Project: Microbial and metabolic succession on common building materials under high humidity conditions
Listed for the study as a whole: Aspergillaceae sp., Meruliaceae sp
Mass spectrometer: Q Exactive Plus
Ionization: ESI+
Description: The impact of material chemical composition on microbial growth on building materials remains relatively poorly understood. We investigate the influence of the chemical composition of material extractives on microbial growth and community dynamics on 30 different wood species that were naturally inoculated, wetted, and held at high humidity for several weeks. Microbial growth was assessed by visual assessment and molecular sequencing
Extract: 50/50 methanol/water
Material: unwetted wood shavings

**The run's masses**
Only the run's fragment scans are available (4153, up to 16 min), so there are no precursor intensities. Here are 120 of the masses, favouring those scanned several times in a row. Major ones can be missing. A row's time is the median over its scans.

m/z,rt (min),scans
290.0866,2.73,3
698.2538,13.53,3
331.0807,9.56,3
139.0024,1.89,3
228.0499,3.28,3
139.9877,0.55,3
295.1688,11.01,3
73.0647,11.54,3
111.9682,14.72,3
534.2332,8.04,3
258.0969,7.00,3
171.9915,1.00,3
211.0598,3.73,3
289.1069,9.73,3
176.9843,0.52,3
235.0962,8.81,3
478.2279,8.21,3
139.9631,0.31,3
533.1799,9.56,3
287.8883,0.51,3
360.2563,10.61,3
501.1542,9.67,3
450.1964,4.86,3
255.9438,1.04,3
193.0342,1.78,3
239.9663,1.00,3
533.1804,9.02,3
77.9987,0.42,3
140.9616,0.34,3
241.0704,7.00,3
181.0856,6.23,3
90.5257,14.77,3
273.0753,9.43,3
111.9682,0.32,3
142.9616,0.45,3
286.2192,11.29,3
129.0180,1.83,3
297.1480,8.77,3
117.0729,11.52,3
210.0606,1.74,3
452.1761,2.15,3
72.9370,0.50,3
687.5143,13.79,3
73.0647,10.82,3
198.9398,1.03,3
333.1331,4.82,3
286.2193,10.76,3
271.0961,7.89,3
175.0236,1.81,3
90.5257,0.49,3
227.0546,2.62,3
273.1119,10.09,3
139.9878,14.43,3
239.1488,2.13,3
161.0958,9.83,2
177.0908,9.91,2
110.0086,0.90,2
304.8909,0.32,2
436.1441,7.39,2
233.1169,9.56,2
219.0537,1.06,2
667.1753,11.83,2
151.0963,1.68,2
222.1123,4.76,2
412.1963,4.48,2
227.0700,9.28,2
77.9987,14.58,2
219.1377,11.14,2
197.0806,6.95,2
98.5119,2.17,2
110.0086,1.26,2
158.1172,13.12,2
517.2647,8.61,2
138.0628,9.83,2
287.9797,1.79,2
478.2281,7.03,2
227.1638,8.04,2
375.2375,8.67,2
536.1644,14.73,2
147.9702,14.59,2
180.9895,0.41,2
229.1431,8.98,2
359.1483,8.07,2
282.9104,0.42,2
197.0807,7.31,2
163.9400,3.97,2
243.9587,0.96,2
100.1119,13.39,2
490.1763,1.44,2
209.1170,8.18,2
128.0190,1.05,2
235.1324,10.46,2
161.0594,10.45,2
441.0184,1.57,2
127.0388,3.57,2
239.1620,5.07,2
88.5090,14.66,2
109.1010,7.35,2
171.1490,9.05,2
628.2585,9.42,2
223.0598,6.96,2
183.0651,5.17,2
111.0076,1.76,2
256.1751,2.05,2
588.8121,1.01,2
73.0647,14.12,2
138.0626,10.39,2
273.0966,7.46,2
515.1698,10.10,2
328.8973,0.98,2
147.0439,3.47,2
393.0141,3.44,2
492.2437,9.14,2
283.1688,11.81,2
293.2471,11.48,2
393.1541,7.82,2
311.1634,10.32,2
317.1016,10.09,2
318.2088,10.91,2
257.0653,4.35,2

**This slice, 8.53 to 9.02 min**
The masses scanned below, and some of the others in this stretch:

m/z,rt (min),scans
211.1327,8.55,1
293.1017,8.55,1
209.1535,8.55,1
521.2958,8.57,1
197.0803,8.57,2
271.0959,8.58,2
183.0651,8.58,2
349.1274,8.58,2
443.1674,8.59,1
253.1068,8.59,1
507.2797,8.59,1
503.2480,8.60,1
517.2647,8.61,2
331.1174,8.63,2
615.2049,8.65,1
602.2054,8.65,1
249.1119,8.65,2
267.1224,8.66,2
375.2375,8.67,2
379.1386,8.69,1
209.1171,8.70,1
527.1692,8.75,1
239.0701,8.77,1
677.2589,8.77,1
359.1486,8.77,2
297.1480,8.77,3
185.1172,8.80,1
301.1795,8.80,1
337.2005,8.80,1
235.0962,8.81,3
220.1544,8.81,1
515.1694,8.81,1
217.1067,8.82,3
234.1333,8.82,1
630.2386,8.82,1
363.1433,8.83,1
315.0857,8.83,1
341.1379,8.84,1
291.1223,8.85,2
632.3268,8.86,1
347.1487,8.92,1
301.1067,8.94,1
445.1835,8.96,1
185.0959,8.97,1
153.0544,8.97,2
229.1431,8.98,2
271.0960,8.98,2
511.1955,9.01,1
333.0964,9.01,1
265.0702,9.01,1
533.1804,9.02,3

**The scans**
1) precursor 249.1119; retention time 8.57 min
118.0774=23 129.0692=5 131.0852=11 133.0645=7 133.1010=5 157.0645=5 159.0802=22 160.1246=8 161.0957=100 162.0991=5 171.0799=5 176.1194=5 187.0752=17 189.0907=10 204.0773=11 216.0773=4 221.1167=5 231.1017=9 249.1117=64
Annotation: The ion is C14H17O4+.
Annotated peaks:
m/z 249.1117 precursor
m/z 231.1017 C14H15O3+ loss of H2O
m/z 221.1167 C13H17O3+ loss of CO
m/z 204.0773 C12H12O3+•
m/z 189.0907 C12H13O2+ loss of C2H4O2
m/z 187.0752 C12H11O2+ loss of C2H6O2
m/z 171.0799 C12H11O+ loss of C2H6O3
m/z 161.0957 C11H13O+ loss of C3H4O3
m/z 159.0802 C11H11O+ loss of C3H6O3
m/z 157.0645 C11H9O+ loss of C3H8O3
m/z 133.1010 C10H13+
m/z 133.0645 C9H9O+
m/z 131.0852 C10H11+
m/z 129.0692 C10H9+
m/z 118.0774 C9H10+•

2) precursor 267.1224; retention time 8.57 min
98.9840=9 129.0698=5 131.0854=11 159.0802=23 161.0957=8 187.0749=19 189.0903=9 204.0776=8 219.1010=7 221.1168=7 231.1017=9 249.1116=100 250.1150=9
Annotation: Ion C14H19O5+, likely [M+H]+ of C14H18O5; structure open.
Annotated peaks:
m/z 249.1116 C14H17O4+ loss of H2O
m/z 231.1017 C14H15O3+ loss of 2 H2O
m/z 221.1168 C13H17O3+ loss of CH2O2
m/z 219.1010 C13H15O3+ loss of CH4O2
m/z 189.0903 C12H13O2+ loss of C2H6O3
m/z 187.0749 C12H11O2+
m/z 161.0957 C11H13O+
m/z 159.0802 C11H11O+
m/z 131.0854 C10H11+
m/z 129.0698 C10H9+

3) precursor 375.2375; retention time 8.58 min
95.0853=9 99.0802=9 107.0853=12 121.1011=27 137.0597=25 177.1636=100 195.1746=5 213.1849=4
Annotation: [M+H]+ of C19H34O7; a weak lead is Tsangane L 3-glucoside, CC1=C(CCC(C)O)C(C)(C)CC(OC2OC(CO)C(O)C(O)C2O)C1 or something close to it. Class: Prenol lipids.
Annotated peaks:
m/z 213.1849 C13H25O2+
m/z 195.1746 C13H23O+
m/z 177.1636 C13H21+
m/z 137.0597 C8H9O2+
m/z 121.1011 C9H13+
m/z 107.0853 C8H11+
m/z 99.0802 C6H11O+
m/z 95.0853 C7H11+
Candidates for C19H34O7 [M+H]+, with the chance of each:
Tsangane L 3-glucoside, CC1=C(CCC(C)O)C(C)(C)CC(OC2OC(CO)C(O)C(O)C2O)C1 (0.33)
CC1=C(CCC(C)OC2OC(CO)C(O)C(O)C2O)C(C)(C)CC(O)C1 (0.12)
something else (0.55)

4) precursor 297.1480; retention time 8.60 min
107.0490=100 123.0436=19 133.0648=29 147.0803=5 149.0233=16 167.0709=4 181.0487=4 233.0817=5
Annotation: The ion is C19H21O3+.
Annotated peaks:
m/z 167.0709 C9H11O3+
m/z 149.0233 C8H5O3+
m/z 147.0803 C10H11O+
m/z 133.0648 C9H9O+
m/z 123.0436 C7H7O2+
m/z 107.0490 C7H7O+

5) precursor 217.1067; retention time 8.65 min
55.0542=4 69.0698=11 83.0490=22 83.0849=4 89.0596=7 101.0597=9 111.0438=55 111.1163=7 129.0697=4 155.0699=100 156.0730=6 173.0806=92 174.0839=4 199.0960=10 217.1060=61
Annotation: The ion is C10H17O5+.
Annotated peaks:
m/z 217.1060 precursor
m/z 199.0960 C10H15O4+ loss of H2O
m/z 173.0806 C8H13O4+ loss of C2H4O
m/z 155.0699 C8H11O3+ loss of C2H6O2
m/z 111.1163 C8H15+
m/z 111.0438 C6H7O2+
m/z 101.0597 C5H9O2+
m/z 89.0596 C4H9O2+
m/z 83.0849 C6H11+
m/z 83.0490 C5H7O+
m/z 69.0698 C5H9+
m/z 55.0542 C4H7+

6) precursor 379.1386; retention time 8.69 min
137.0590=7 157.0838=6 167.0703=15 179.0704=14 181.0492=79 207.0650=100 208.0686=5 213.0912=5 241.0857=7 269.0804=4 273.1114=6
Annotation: Ion C19H23O8+, likely [M+H]+ of C19H22O8; structure open.
Annotated peaks:
m/z 273.1114 C16H17O4+
m/z 269.0804 C16H13O4+
m/z 241.0857 C15H13O3+
m/z 213.0912 C14H13O2+
m/z 207.0650 C11H11O4+
m/z 181.0492 C9H9O4+
m/z 179.0704 C10H11O3+
m/z 167.0703 C9H11O3+
m/z 137.0590 C8H9O2+
Candidates for C19H22O8 [M+H]+, with the chance of each:
COc1cc(C(=O)C(CO)c2cc(OC)c(O)c(OC)c2)cc(OC)c1O (0.18)
COc1cc(C(=O)C(CO)Oc2c(OC)cccc2OC)cc(OC)c1O (0.07)
something else (0.75)

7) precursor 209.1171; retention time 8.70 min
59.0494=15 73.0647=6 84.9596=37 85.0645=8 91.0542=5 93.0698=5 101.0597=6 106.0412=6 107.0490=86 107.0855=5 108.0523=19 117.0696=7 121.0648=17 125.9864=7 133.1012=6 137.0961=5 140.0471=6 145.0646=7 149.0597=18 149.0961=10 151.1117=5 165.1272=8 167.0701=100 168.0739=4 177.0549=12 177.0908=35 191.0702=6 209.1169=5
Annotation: The ion is C12H17O3+. Class: Phenols.
Annotated peaks:
m/z 209.1169 precursor
m/z 177.0908 C11H13O2+ loss of CH4O
m/z 167.0701 C9H11O3+ loss of C3H6
m/z 165.1272 C11H17O+ loss of CO2
m/z 151.1117 C10H15O+ loss of C2H2O2
m/z 149.0961 C10H13O+ loss of C2H4O2
m/z 149.0597 C9H9O2+ loss of C3H8O
m/z 145.0646 C10H9O+
m/z 137.0961 C9H13O+ loss of C3H4O2
m/z 133.1012 C10H13+ loss of C2H4O3
m/z 121.0648 C8H9O+ loss of C4H8O2
m/z 117.0696 C9H9+ loss of C3H8O3
m/z 107.0855 C8H11+
m/z 107.0490 C7H7O+
m/z 101.0597 C5H9O2+
m/z 93.0698 C7H9+
m/z 91.0542 C7H7+
m/z 85.0645 C5H9O+
m/z 73.0647 C4H9O+
m/z 59.0494 C3H7O+

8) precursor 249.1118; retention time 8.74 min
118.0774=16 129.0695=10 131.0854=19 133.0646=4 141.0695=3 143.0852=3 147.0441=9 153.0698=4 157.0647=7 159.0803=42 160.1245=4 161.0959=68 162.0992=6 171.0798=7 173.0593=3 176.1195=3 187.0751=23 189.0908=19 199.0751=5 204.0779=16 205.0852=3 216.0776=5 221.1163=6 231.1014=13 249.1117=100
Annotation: Comes out with scan 2, and the two masses fit one molecule, C14H18O5, as [M+H]+ there and [M+H-H2O]+ here. That would make the ion C14H17O4+.
Annotated peaks:
m/z 249.1117 precursor
m/z 231.1014 C14H15O3+ loss of H2O
m/z 221.1163 C13H17O3+ loss of CO
m/z 205.0852 C12H13O3+ loss of C2H4O
m/z 204.0779 C12H12O3+•
m/z 199.0751 C13H11O2+
m/z 189.0908 C12H13O2+ loss of C2H4O2
m/z 187.0751 C12H11O2+ loss of C2H6O2
m/z 173.0593 C11H9O2+ loss of C3H8O2
m/z 171.0798 C12H11O+ loss of C2H6O3
m/z 161.0959 C11H13O+ loss of C3H4O3
m/z 159.0803 C11H11O+ loss of C3H6O3
m/z 157.0647 C11H9O+ loss of C3H8O3
m/z 153.0698 C12H9+
m/z 147.0441 C9H7O2+
m/z 143.0852 C11H11+
m/z 141.0695 C11H9+
m/z 133.0646 C9H9O+
m/z 131.0854 C10H11+
m/z 129.0695 C10H9+
m/z 118.0774 C9H10+•

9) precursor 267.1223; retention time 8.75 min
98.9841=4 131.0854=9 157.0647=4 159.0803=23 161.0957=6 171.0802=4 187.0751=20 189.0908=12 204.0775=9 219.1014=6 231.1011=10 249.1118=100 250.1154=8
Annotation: Ion C14H19O5+, likely [M+H]+ of C14H18O5; structure open.
Annotated peaks:
m/z 249.1118 C14H17O4+ loss of H2O
m/z 231.1011 C14H15O3+ loss of 2 H2O
m/z 219.1014 C13H15O3+ loss of CH4O2
m/z 189.0908 C12H13O2+ loss of C2H6O3
m/z 187.0751 C12H11O2+
m/z 171.0802 C12H11O+
m/z 161.0957 C11H13O+
m/z 159.0803 C11H11O+
m/z 157.0647 C11H9O+
m/z 131.0854 C10H11+

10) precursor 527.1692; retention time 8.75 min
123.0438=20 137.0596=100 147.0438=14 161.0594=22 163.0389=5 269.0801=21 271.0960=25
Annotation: By mass alone: 123.0438 C7H7O2+. Ranked ion formulas (unconfirmed): C23H31N2O10S+, score 0.23.

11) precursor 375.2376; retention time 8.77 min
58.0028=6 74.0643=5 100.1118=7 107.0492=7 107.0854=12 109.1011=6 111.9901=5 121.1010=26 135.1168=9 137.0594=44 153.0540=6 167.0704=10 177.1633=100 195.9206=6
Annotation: Ion C19H35O7+, likely [M+H]+ of C19H34O7; structure open.
Annotated peaks:
m/z 177.1633 C13H21+
m/z 167.0704 C9H11O3+
m/z 153.0540 C8H9O3+
m/z 137.0594 C8H9O2+
m/z 135.1168 C10H15+
m/z 121.1010 C9H13+
m/z 109.1011 C8H13+
m/z 107.0854 C8H11+
m/z 107.0492 C7H7O+
Candidates for C19H34O7 [M+H]+, with the chance of each:
Tsangane L 3-glucoside, CC1=C(CCC(C)O)C(C)(C)CC(OC2OC(CO)C(O)C(O)C2O)C1 (0.12)
CC1=C(CCC(C)OC2OC(CO)C(O)C(O)C2O)C(C)(C)CC(O)C1 (0.08)
something else (0.80)

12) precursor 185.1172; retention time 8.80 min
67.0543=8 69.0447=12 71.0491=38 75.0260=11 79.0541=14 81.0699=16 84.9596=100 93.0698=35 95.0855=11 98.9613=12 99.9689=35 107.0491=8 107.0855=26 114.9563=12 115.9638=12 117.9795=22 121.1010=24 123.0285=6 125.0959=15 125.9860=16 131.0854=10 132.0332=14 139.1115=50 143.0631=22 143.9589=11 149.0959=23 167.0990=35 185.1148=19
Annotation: The ion is C10H17O3+. Some main peaks are unassigned, so the spectrum may be mixed.

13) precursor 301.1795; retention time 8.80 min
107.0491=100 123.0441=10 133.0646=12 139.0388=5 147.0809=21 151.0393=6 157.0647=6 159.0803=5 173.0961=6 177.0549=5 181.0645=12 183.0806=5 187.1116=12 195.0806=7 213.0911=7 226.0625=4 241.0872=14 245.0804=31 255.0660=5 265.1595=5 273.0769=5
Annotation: Ion C19H25O3+, likely [M+H]+ of C19H24O3; structure open.
Annotated peaks:
m/z 265.1595 C19H21O+ loss of 2 H2O
m/z 213.0911 C14H13O2+ loss of C5H12O
m/z 187.1116 C13H15O+
m/z 183.0806 C13H11O+
m/z 177.0549 C10H9O3+
m/z 173.0961 C12H13O+
m/z 159.0803 C11H11O+
m/z 157.0647 C11H9O+
m/z 151.0393 C8H7O3+
m/z 147.0809 C10H11O+
m/z 139.0388 C7H7O3+
m/z 133.0646 C9H9O+
m/z 123.0441 C7H7O2+
m/z 107.0491 C7H7O+
Candidates for C19H24O3 [M+H]+, with the chance of each:
Centrolobol, Oc1ccc(CCCCC(O)CCc2ccc(O)cc2)cc1 (0.20)
something else (0.80)

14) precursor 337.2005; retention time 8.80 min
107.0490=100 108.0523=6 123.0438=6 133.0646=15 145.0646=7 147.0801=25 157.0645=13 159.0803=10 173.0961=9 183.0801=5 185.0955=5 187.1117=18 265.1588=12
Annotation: Ranked ion formulas (unconfirmed): C19H29O5+, score 0.80. If C19H29O5+: fragment formulas: 265.1588 C19H21O+, 187.1117 C13H15O+, 185.0955 C13H13O+, 183.0801 C13H11O+, 173.0961 C12H13O+, 159.0803 C11H11O+, 157.0645 C11H9O+, 147.0801 C10H11O+, 145.0646 C10H9O+, 133.0646 C9H9O+, 123.0438 C7H7O2+, 107.0490 C7H7O+.

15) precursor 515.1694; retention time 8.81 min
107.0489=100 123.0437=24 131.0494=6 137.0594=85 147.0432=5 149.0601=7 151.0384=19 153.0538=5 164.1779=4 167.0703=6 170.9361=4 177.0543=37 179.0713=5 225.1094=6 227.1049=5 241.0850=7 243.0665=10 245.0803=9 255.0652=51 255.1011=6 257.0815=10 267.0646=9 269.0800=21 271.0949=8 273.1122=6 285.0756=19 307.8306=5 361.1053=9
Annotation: Ion C30H27O8+, likely [M+H]+ of C30H26O8; structure open.
Annotated peaks:
m/z 361.1053 C22H17O5+
m/z 285.0756 C16H13O5+
m/z 273.1122 C16H17O4+
m/z 271.0949 C16H15O4+
m/z 269.0800 C16H13O4+
m/z 267.0646 C16H11O4+
m/z 257.0815 C15H13O4+
m/z 255.1011 C16H15O3+
m/z 255.0652 C15H11O4+
m/z 245.0803 C14H13O4+
m/z 241.0850 C15H13O3+
m/z 177.0543 C10H9O3+
m/z 167.0703 C9H11O3+
m/z 153.0538 C8H9O3+
m/z 151.0384 C8H7O3+
m/z 149.0601 C9H9O2+
m/z 147.0432 C9H7O2+
m/z 137.0594 C8H9O2+
m/z 131.0494 C9H7O+
m/z 123.0437 C7H7O2+
m/z 107.0489 C7H7O+

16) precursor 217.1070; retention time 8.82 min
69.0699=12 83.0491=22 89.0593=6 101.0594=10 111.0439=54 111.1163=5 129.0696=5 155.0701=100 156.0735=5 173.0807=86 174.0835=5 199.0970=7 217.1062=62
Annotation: The ion is C10H17O5+.
Annotated peaks:
m/z 217.1062 precursor
m/z 199.0970 C10H15O4+ loss of H2O
m/z 173.0807 C8H13O4+ loss of C2H4O
m/z 155.0701 C8H11O3+ loss of C2H6O2
m/z 111.1163 C8H15+
m/z 111.0439 C6H7O2+
m/z 101.0594 C5H9O2+
m/z 89.0593 C4H9O2+
m/z 83.0491 C5H7O+
m/z 69.0699 C5H9+

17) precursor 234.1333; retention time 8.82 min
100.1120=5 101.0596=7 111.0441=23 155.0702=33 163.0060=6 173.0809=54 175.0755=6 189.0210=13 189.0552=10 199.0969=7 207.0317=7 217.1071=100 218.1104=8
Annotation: The ion is C10H20NO5+.
Annotated peaks:
m/z 217.1071 C10H17O5+ loss of NH3
m/z 199.0969 C10H15O4+ loss of H2O + NH3
m/z 173.0809 C8H13O4+ loss of C2H7NO
m/z 155.0702 C8H11O3+
m/z 111.0441 C6H7O2+
m/z 101.0596 C5H9O2+

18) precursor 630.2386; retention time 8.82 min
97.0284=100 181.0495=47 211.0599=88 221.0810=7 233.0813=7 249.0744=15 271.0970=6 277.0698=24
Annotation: Ion C28H40NO15+, likely [M+NH4]+ of C28H36O15; structure open. Class: Tannins.
Annotated peaks:
m/z 277.0698 C14H13O6+
m/z 271.0970 C16H15O4+
m/z 249.0744 C13H13O5+
m/z 233.0813 C13H13O4+
m/z 221.0810 C12H13O4+
m/z 211.0599 C10H11O5+
m/z 181.0495 C9H9O4+
m/z 97.0284 C5H5O2+
Candidates for C28H36O15 [M+NH4]+, with the chance of each:
COc1cc(C(=O)OCC2(O)COC(OC3C(OCCc4ccc(O)cc4)OC(CO)C(O)C3O)C2O)cc(OC)c1O (0.24)
Eryciboside h, COc1cc(C(=O)OCC2(O)COC(OCC3OC(OCCc4ccc(O)cc4)C(O)C(O)C3O)C2O)cc(OC)c1O (0.19)
something else (0.57)

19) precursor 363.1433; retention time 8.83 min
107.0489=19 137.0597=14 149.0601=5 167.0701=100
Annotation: The ion is C19H23O7+.
Annotated peaks:
m/z 167.0701 C9H11O3+
m/z 149.0601 C9H9O2+
m/z 137.0597 C8H9O2+
m/z 107.0489 C7H7O+

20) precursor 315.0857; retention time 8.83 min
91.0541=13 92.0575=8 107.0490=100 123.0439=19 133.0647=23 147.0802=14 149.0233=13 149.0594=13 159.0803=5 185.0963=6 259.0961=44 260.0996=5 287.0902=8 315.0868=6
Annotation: Ion C17H15O6+, likely [M+H]+ of C17H14O6; structure open.
Annotated peaks:
m/z 315.0868 precursor
m/z 287.0902 C16H15O5+ loss of CO
m/z 259.0961 C15H15O4+ loss of C2O2
m/z 185.0963 C13H13O+
m/z 159.0803 C11H11O+
m/z 149.0594 C9H9O2+
m/z 149.0233 C8H5O3+
m/z 147.0802 C10H11O+
m/z 133.0647 C9H9O+
m/z 123.0439 C7H7O2+
m/z 107.0490 C7H7O+
m/z 91.0541 C7H7+

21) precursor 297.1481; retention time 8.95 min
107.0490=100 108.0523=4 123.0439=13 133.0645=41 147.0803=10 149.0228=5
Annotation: The ion is C19H21O3+.
Annotated peaks:
m/z 149.0228 C8H5O3+
m/z 147.0803 C10H11O+
m/z 133.0645 C9H9O+
m/z 123.0439 C7H7O2+
m/z 107.0490 C7H7O+

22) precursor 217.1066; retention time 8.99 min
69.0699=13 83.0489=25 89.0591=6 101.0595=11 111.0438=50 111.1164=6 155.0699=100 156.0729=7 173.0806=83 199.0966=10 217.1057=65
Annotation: The ion is C10H17O5+.
Annotated peaks:
m/z 217.1057 precursor
m/z 199.0966 C10H15O4+ loss of H2O
m/z 173.0806 C8H13O4+ loss of C2H4O
m/z 155.0699 C8H11O3+ loss of C2H6O2
m/z 111.1164 C8H15+
m/z 111.0438 C6H7O2+
m/z 101.0595 C5H9O2+
m/z 89.0591 C4H9O2+
m/z 83.0489 C5H7O+
m/z 69.0699 C5H9+

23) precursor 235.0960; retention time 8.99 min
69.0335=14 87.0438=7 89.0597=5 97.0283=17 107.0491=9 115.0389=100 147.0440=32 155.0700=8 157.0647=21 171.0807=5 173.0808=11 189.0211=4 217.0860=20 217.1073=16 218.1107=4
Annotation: The ion is C13H15O4+. May be an in-source fragment.
Annotated peaks:
m/z 217.0860 C13H13O3+ loss of H2O
m/z 171.0807 C12H11O+ loss of CH2O2 + H2O
m/z 157.0647 C11H9O+ loss of C2H6O3
m/z 155.0700 C8H11O3+ loss of C5H4O
m/z 147.0440 C9H7O2+ loss of C4H8O2
m/z 115.0389 C5H7O3+
m/z 107.0491 C7H7O+
m/z 97.0283 C5H5O2+
m/z 89.0597 C4H9O2+
m/z 87.0438 C4H7O2+
m/z 69.0335 C4H5O+

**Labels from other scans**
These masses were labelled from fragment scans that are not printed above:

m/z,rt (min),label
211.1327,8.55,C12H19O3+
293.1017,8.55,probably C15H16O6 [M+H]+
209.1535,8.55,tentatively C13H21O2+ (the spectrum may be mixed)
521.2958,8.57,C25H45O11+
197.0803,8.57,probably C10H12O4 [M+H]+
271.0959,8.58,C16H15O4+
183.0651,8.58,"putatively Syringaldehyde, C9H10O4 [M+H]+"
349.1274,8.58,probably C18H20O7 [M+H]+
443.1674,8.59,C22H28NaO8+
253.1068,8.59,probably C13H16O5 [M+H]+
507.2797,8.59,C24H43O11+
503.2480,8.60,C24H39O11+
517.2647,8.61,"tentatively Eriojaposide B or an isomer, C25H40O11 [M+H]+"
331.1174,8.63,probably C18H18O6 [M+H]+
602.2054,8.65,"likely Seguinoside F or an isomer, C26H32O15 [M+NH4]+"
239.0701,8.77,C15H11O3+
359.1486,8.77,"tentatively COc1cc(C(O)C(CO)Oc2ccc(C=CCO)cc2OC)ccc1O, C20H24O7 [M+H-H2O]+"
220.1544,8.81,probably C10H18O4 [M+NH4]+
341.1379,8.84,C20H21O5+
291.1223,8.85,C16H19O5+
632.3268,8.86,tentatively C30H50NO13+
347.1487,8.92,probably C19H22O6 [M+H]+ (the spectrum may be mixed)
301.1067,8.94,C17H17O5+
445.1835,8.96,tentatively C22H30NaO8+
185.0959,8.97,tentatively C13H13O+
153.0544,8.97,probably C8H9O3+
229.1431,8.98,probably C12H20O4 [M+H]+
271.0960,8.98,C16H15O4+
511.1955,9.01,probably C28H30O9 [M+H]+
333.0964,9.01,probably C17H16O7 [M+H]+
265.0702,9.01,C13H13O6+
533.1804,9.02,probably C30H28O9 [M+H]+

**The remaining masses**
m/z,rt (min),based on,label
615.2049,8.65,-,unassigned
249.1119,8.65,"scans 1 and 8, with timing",probably [M+H-H2O]+ of the molecule that gives 267.1224 (C14H18O5)
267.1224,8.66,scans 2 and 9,probably C14H18O5 [M+H]+
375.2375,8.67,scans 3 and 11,"tentatively Tsangane L 3-glucoside or an isomer, C19H34O7 [M+H]+"
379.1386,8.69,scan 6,probably C19H22O8 [M+H]+
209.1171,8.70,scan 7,C12H17O3+
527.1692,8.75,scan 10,unassigned
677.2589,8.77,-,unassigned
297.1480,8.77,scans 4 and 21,C19H21O3+
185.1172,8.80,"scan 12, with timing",probably [M+H-H2O]+ of the molecule that gives 220.1544 (C10H18O4)
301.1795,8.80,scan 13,probably C19H24O3 [M+H]+
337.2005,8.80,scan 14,unassigned
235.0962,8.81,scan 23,C13H15O4+
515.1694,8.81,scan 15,probably C30H26O8 [M+H]+
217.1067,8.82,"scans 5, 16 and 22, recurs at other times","C10H17O5+ (perhaps background, or a peak's tail)"
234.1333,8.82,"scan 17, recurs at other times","C10H20NO5+ (perhaps background, or a peak's tail)"
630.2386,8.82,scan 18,probably C28H36O15 [M+NH4]+
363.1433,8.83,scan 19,C19H23O7+
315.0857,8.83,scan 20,probably C17H14O6 [M+H]+

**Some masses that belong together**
- At 8.66 min, 2 masses probably come from one molecule, C14H18O5: 267.1224 [M+H]+ and 249.1119 [M+H-H2O]+.
- At 8.81 min, 2 masses probably come from one molecule, C10H18O4: 220.1544 [M+NH4]+ and 185.1172 [M+H-H2O]+.